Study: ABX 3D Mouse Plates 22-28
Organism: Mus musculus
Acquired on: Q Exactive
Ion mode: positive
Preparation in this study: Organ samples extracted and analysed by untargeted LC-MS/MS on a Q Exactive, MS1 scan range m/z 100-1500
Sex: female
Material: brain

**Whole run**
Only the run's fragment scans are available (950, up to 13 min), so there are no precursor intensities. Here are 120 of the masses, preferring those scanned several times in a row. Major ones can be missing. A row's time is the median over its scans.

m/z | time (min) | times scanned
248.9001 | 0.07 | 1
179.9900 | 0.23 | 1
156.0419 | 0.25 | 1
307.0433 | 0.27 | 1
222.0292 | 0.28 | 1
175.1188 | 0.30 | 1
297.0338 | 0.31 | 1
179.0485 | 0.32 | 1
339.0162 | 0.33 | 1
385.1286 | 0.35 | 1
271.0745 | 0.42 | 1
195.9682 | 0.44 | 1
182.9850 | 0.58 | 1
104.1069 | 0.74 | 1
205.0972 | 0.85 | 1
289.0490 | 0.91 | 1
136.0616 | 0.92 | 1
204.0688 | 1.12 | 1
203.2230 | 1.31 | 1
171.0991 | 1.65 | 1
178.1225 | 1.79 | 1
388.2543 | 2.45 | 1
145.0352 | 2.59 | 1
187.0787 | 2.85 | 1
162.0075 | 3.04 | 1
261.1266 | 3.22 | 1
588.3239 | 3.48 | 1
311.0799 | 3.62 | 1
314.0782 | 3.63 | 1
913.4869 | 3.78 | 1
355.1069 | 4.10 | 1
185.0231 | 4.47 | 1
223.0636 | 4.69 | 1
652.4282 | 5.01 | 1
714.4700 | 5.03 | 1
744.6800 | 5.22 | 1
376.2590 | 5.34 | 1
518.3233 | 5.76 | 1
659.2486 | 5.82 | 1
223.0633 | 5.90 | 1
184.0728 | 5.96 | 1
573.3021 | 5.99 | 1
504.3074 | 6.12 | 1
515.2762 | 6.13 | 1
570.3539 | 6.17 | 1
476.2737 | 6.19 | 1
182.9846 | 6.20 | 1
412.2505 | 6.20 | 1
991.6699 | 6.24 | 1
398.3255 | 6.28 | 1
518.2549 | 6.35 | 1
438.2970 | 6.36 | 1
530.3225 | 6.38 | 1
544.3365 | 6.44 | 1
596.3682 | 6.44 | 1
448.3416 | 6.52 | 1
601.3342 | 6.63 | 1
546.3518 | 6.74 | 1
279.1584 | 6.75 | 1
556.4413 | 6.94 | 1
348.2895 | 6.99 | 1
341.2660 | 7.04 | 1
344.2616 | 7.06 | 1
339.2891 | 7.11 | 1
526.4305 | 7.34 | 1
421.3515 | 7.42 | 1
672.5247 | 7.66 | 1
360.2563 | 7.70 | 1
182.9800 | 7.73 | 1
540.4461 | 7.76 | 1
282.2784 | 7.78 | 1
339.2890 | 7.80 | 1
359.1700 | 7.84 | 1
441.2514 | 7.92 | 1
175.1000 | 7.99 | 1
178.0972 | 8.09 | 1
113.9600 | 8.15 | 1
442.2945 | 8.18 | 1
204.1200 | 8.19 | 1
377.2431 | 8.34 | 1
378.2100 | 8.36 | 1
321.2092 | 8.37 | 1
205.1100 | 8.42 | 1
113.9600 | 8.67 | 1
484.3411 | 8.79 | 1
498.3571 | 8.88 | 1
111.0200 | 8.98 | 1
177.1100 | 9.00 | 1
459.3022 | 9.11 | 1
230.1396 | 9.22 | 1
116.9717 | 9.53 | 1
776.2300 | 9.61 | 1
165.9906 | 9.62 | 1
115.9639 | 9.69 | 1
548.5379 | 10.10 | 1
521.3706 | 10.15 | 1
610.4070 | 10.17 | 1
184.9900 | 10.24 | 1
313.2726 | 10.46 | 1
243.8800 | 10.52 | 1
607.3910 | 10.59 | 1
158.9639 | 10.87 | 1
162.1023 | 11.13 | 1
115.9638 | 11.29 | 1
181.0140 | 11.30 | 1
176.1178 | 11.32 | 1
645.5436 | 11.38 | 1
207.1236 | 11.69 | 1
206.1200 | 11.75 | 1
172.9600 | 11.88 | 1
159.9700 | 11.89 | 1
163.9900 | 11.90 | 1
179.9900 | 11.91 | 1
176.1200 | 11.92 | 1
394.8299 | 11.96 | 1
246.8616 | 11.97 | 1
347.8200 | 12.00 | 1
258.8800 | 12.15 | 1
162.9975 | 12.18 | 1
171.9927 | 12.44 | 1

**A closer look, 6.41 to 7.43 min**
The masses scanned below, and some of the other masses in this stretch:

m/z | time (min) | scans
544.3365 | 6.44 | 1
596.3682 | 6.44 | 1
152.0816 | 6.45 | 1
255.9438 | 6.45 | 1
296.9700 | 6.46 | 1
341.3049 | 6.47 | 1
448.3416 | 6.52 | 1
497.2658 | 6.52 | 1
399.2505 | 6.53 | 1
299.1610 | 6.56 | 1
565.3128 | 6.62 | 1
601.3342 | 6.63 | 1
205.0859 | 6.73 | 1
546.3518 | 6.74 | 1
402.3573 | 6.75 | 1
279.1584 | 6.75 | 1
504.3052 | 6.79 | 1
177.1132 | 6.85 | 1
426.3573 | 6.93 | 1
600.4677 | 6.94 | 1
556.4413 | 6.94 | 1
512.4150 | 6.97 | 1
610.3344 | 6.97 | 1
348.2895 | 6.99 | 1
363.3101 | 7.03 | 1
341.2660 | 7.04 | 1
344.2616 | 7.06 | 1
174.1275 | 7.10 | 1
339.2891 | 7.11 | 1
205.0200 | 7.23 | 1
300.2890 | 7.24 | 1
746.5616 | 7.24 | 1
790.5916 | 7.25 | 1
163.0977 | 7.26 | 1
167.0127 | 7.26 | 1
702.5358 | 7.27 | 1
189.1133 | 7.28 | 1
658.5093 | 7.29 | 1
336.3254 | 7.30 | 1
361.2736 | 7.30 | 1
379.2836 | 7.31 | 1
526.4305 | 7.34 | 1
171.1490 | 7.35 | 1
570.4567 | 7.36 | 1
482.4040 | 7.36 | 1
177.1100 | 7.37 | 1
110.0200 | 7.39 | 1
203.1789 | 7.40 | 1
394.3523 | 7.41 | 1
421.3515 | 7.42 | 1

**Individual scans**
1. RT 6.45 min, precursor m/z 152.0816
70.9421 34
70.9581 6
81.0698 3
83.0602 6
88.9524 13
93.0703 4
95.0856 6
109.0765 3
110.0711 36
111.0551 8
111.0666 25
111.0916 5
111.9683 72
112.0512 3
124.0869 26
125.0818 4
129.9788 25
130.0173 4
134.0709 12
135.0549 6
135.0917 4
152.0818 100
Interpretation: Tentative composition C7H10N3O+. A better scan would help confirm this.

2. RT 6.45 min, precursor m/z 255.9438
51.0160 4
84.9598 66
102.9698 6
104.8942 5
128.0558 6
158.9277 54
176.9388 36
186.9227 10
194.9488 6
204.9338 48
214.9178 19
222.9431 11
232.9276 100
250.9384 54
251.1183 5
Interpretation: Reads as inorganic or metal-containing ion. Confidence 0.80.

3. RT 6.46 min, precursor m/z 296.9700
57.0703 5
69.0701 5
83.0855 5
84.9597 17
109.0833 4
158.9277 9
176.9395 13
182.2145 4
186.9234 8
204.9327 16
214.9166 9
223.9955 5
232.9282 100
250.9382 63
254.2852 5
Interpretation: Reads as inorganic or metal-containing ion. Confidence 0.80.

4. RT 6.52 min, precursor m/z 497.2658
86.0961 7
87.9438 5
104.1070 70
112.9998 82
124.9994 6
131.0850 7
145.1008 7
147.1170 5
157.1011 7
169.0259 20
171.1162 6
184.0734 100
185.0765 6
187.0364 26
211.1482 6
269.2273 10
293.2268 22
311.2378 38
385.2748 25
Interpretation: Low-mass fragments fit 171.1162 C13H15+, 157.1011 C12H13+, 147.1170 C11H15+, 145.1008 C11H13+, 131.0850 C10H11+, 104.1070 C5H14NO+, 86.0961 C5H12N+. Commonly read as 104.1070 (choline), though other structures fit.

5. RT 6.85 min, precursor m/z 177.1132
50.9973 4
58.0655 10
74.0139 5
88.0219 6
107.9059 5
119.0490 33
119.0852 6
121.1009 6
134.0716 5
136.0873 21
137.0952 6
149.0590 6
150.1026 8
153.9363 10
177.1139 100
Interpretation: Composition C9H13N4+; not identified further. Another ion of the same compound would help confirm this.

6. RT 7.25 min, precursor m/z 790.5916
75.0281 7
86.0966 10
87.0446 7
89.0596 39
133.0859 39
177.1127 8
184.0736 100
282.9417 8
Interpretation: Low-mass fragments fit 133.0859 C6H13O3+, 89.0596 C4H9O2+, 87.0446 C4H7O2+, 86.0966 C5H12N+. Commonly read as 133.0859 (polyethylene glycol unit), 89.0596 (polyethylene glycol unit), though other structures fit.

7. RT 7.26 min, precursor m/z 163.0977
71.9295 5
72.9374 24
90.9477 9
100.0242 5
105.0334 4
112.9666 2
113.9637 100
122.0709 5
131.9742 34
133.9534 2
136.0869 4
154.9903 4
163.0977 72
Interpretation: Tentative composition C8H11N4+. This spectrum alone may not be enough to confirm it. Some main peaks are unassigned, so the spectrum may be mixed.

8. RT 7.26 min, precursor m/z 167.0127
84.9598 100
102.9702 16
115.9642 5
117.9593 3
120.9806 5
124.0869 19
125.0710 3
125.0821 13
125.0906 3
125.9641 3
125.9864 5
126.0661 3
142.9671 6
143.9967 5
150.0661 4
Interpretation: Reads as inorganic or metal-containing ion. Confidence 0.80.

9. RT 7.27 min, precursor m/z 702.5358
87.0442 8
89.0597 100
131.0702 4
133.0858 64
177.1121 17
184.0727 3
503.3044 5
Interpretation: Tentative composition C35H76NO12+. Confidence 0.58.
Assigned peaks: 87.0442 C4H7O2+; 89.0597 C4H9O2+; 133.0858 C6H13O3+; 177.1121 C8H17O4+; 503.3044 C22H47O12+
Structure candidates for C35H72O12 [M+NH4]+, most likely first: CCCCCCCCCCCCCOCCOCCOCCOCCOCCOCCOCCOCCOCCOCCOCCO, p=0.41; none of these, p=0.59

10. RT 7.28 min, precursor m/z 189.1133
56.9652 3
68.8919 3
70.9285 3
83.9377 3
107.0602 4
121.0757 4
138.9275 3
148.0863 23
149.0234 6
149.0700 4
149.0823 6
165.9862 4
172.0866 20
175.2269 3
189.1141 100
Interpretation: Composition C10H13N4+; not identified further. A better scan would help confirm this. Confidence 0.91.
Assigned peaks: 107.0602 C6H7N2+ (loss of C4H6N2); 121.0757 C7H9N2+ (loss of C3H4N2); 148.0863 C8H10N3+ (loss of C2H3N); 149.0823 C7H9N4+ (loss of C3H4); 172.0866 C10H10N3+ (loss of NH3); 189.1141 precursor

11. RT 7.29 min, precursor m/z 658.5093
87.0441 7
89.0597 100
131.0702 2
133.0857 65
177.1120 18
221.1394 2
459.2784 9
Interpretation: Likely formula C33H68O11 ([M+NH4]+, ion C33H72NO11+). Confidence 0.78. Likely class: Organooxygen compounds.
Assigned peaks: 87.0441 C4H7O2+; 89.0597 C4H9O2+; 133.0857 C6H13O3+; 177.1120 C8H17O4+; 459.2784 C20H43O11+
Structure candidates for C33H68O11 [M+NH4]+, most likely first: C13-Alcohol-10-ethoxylate, CCCCCCCCCCCCCOCCOCCOCCOCCOCCOCCOCCOCCOCCOCCO, p=0.23; CCCCCCCCCCCC(C)OCCOCCOCCOCCOCCOCCOCCOCCOCCOCCO, p=0.20; CC(C)CCCCCCCCCCOCCOCCOCCOCCOCCOCCOCCOCCOCCOCCO, p=0.05; none of these, p=0.52

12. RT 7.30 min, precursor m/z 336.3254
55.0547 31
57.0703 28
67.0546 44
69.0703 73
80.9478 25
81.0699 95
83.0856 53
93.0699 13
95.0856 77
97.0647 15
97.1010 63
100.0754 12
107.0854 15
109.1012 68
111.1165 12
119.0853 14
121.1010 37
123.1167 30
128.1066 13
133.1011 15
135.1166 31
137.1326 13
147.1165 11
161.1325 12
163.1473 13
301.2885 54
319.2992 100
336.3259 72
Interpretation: A weak lead: FA 22:2 amide, C22H41NO, [M+H]+. Confidence 0.61.
Assigned peaks: 55.0547 C4H7+; 57.0703 C4H9+; 67.0546 C5H7+; 69.0703 C5H9+; 81.0699 C6H9+; 83.0856 C6H11+; 93.0699 C7H9+; 95.0856 C7H11+; 97.0647 C6H9O+; 97.1010 C7H13+; 100.0754 C5H10NO+; 107.0854 C8H11+; 109.1012 C8H13+; 111.1165 C8H15+; 119.0853 C9H11+; 121.1010 C9H13+; 123.1167 C9H15+; 128.1066 C7H14NO+; 133.1011 C10H13+; 135.1166 C10H15+; 137.1326 C10H17+; 147.1165 C11H15+; 161.1325 C12H17+; 163.1473 C12H19+; 301.2885 C22H37+ (loss of H2O + NH3); 319.2992 C22H39O+ (loss of NH3); 336.3259 precursor

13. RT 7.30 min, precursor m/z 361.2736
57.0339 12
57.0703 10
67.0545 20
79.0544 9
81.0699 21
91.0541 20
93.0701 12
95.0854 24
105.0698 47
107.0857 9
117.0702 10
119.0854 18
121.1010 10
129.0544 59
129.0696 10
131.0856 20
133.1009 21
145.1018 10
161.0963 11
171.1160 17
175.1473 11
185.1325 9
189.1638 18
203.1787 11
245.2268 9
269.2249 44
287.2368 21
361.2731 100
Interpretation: Likely the lipid MG 20:4 (C23H38O4, [M+H-H2O]+). Confidence 0.70.
Assigned peaks: 57.0339 C3H5O+; 57.0703 C4H9+; 67.0545 C5H7+; 79.0544 C6H7+; 81.0699 C6H9+; 91.0541 C7H7+; 93.0701 C7H9+; 95.0854 C7H11+; 105.0698 C8H9+; 107.0857 C8H11+; 117.0702 C9H9+; 119.0854 C9H11+; 121.1010 C9H13+; 129.0544 C6H9O3+; 129.0696 C10H9+; 131.0856 C10H11+; 133.1009 C10H13+; 145.1018 C11H13+; 161.0963 C11H13O+; 171.1160 C13H15+; 175.1473 C13H19+; 185.1325 C14H17+; 189.1638 C14H21+; 203.1787 C15H23+; 245.2268 C18H29+; 287.2368 C20H31O+ (loss of C3H6O2); 361.2731 precursor

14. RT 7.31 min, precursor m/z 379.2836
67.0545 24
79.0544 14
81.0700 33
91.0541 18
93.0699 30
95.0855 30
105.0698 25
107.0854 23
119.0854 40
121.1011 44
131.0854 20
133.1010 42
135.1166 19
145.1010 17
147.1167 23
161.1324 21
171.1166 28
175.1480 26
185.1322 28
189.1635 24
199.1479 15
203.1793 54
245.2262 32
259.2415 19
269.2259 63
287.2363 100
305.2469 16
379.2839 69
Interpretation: Appears at about the same time as scan 13, and together they fit one molecule, C23H38O4, as [M+H-H2O]+ there and [M+H]+ here. So this ion is probably C23H39O4+.
Assigned peaks: 67.0545 C5H7+; 79.0544 C6H7+; 81.0700 C6H9+; 91.0541 C7H7+; 93.0699 C7H9+; 95.0855 C7H11+; 105.0698 C8H9+; 107.0854 C8H11+; 119.0854 C9H11+; 121.1011 C9H13+; 131.0854 C10H11+; 133.1010 C10H13+; 135.1166 C10H15+; 145.1010 C11H13+; 147.1167 C11H15+; 161.1324 C12H17+; 171.1166 C13H15+; 175.1480 C13H19+; 185.1322 C14H17+; 189.1635 C14H21+; 199.1479 C15H19+; 203.1793 C15H23+; 245.2262 C18H29+; 259.2415 C19H31+; 269.2259 C20H29+; 287.2363 C20H31O+ (loss of C3H8O3); 305.2469 C20H33O2+ (loss of C3H6O2); 379.2839 precursor

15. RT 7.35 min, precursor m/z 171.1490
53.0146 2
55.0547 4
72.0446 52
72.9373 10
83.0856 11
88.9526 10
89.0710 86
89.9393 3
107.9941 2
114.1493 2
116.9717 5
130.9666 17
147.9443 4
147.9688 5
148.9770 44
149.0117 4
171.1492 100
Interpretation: [M+H]+ of C9H18N2O; best candidate, uncertain: 3-Cyclohexyl-1,1-dimethylurea, CN(C)C(=O)NC1CCCCC1. Confidence 0.58.
Assigned peaks: 55.0547 C4H7+; 72.0446 C3H6NO+ (loss of C6H13N); 83.0856 C6H11+ (loss of C3H8N2O); 89.0710 C3H9N2O+ (loss of C6H10); 171.1492 precursor
Structure candidates for C9H18N2O [M+H]+, most likely first: 3-Cyclohexyl-1,1-dimethylurea, CN(C)C(=O)NC1CCCCC1, p=0.58; none of these, p=0.42

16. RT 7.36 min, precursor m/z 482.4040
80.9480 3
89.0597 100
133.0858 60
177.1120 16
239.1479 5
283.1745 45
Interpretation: Likely formula C25H52O7 ([M+NH4]+, ion C25H56NO7+). Confidence 0.89. Likely class: Organooxygen compounds.
Assigned peaks: 239.1479 C10H23O6+; 283.1745 C12H27O7+
Structure candidates for C25H52O7 [M+NH4]+, most likely first: CCCCCCCCCCCCCOCCOCCOCCOCCOCCOCCO, p=0.27; CCCCCCCCCCCC(C)OCCOCCOCCOCCOCCOCCO (in silico), p=0.08; none of these, p=0.65

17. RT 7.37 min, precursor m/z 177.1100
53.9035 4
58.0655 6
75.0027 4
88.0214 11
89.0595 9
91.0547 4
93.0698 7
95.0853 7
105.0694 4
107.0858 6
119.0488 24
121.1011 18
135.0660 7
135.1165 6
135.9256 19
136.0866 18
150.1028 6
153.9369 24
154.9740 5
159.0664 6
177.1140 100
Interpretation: Low-mass fragments fit 89.0595 C4H9O2+, 58.0655 C3H8N+. Commonly read as 89.0595 (polyethylene glycol unit), though other structures fit.

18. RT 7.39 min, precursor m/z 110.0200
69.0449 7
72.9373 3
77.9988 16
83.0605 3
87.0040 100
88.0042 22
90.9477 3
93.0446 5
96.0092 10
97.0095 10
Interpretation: Reads as inorganic or metal-containing ion. A better scan would help confirm this. Confidence 0.89.

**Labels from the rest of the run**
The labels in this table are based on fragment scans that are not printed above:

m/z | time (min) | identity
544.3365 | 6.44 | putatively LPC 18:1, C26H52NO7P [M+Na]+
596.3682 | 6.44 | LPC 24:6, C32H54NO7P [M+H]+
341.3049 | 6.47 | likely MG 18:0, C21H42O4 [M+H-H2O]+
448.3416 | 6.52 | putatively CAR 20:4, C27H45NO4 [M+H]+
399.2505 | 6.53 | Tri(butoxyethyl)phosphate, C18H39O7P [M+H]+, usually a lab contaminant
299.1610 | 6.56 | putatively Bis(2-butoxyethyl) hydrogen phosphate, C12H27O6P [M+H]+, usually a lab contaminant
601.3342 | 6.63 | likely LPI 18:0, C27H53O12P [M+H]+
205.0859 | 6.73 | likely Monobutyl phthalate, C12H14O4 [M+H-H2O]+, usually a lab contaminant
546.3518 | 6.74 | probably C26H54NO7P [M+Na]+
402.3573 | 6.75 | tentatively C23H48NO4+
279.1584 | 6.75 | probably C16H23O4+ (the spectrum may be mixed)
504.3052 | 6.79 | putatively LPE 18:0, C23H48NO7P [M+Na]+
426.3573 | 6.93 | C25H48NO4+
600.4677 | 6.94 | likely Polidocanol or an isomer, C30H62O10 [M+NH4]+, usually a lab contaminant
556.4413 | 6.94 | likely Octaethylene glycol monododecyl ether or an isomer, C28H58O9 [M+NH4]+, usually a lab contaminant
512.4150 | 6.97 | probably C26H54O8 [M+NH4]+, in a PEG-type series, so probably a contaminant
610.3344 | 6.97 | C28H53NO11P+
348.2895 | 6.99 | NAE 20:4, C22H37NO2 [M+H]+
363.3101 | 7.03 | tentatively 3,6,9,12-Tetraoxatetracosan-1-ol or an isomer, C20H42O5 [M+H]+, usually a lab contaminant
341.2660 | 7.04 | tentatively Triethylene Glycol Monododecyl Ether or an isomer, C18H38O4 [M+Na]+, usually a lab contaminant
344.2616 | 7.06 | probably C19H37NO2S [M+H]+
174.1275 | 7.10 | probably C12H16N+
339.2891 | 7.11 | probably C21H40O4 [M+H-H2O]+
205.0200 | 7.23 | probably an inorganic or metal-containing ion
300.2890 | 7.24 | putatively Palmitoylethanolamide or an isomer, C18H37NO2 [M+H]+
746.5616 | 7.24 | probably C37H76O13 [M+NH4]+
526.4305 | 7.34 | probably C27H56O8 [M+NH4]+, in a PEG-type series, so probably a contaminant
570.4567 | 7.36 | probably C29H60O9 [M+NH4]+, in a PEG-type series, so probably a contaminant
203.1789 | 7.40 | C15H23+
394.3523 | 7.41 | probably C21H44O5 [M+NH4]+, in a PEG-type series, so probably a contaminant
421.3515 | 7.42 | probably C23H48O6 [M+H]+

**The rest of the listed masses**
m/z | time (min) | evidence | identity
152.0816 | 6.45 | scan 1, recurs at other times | tentatively C7H10N3O+ (perhaps background, or a peak's tail)
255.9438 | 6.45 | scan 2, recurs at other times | probably an inorganic or metal-containing ion (perhaps background, or a peak's tail)
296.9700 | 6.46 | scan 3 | probably an inorganic or metal-containing ion
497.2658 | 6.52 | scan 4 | unknown
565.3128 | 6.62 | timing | probably [M+H-2H2O]+ of the molecule that gives 601.3342 (likely LPI 18:0)
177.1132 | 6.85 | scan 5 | probably C9H13N4+
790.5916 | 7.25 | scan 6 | unknown
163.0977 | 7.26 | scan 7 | tentatively C8H11N4+ (the spectrum may be mixed)
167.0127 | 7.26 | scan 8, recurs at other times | probably an inorganic or metal-containing ion (perhaps background, or a peak's tail)
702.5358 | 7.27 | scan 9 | tentatively C35H76NO12+
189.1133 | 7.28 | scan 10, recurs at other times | probably C10H13N4+ (perhaps background, or a peak's tail)
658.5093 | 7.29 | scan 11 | probably C33H68O11 [M+NH4]+
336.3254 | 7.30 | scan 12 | tentatively FA 22:2 amide, C22H41NO [M+H]+, usually a lab contaminant
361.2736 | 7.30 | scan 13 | likely MG 20:4, C23H38O4 [M+H-H2O]+
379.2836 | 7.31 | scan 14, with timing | probably [M+H]+ of the molecule that gives 361.2736 (likely MG 20:4)
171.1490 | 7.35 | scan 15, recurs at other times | tentatively 3-Cyclohexyl-1,1-dimethylurea, C9H18N2O [M+H]+ (perhaps background, or a peak's tail)
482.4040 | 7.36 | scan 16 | probably C25H52O7 [M+NH4]+, in a PEG-type series, so probably a contaminant
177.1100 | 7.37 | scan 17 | unknown
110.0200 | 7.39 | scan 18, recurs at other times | probably an inorganic or metal-containing ion (perhaps background, or a peak's tail)

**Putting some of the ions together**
- At 6.63 min, 2 masses probably come from one molecule, likely LPI 18:0 (C27H53O12P): 601.3342 [M+H]+ and 565.3128 [M+H-2H2O]+.
- At 7.30 min, 2 masses probably come from one molecule, likely MG 20:4 (C23H38O4): 361.2736 [M+H-H2O]+ and 379.2836 [M+H]+.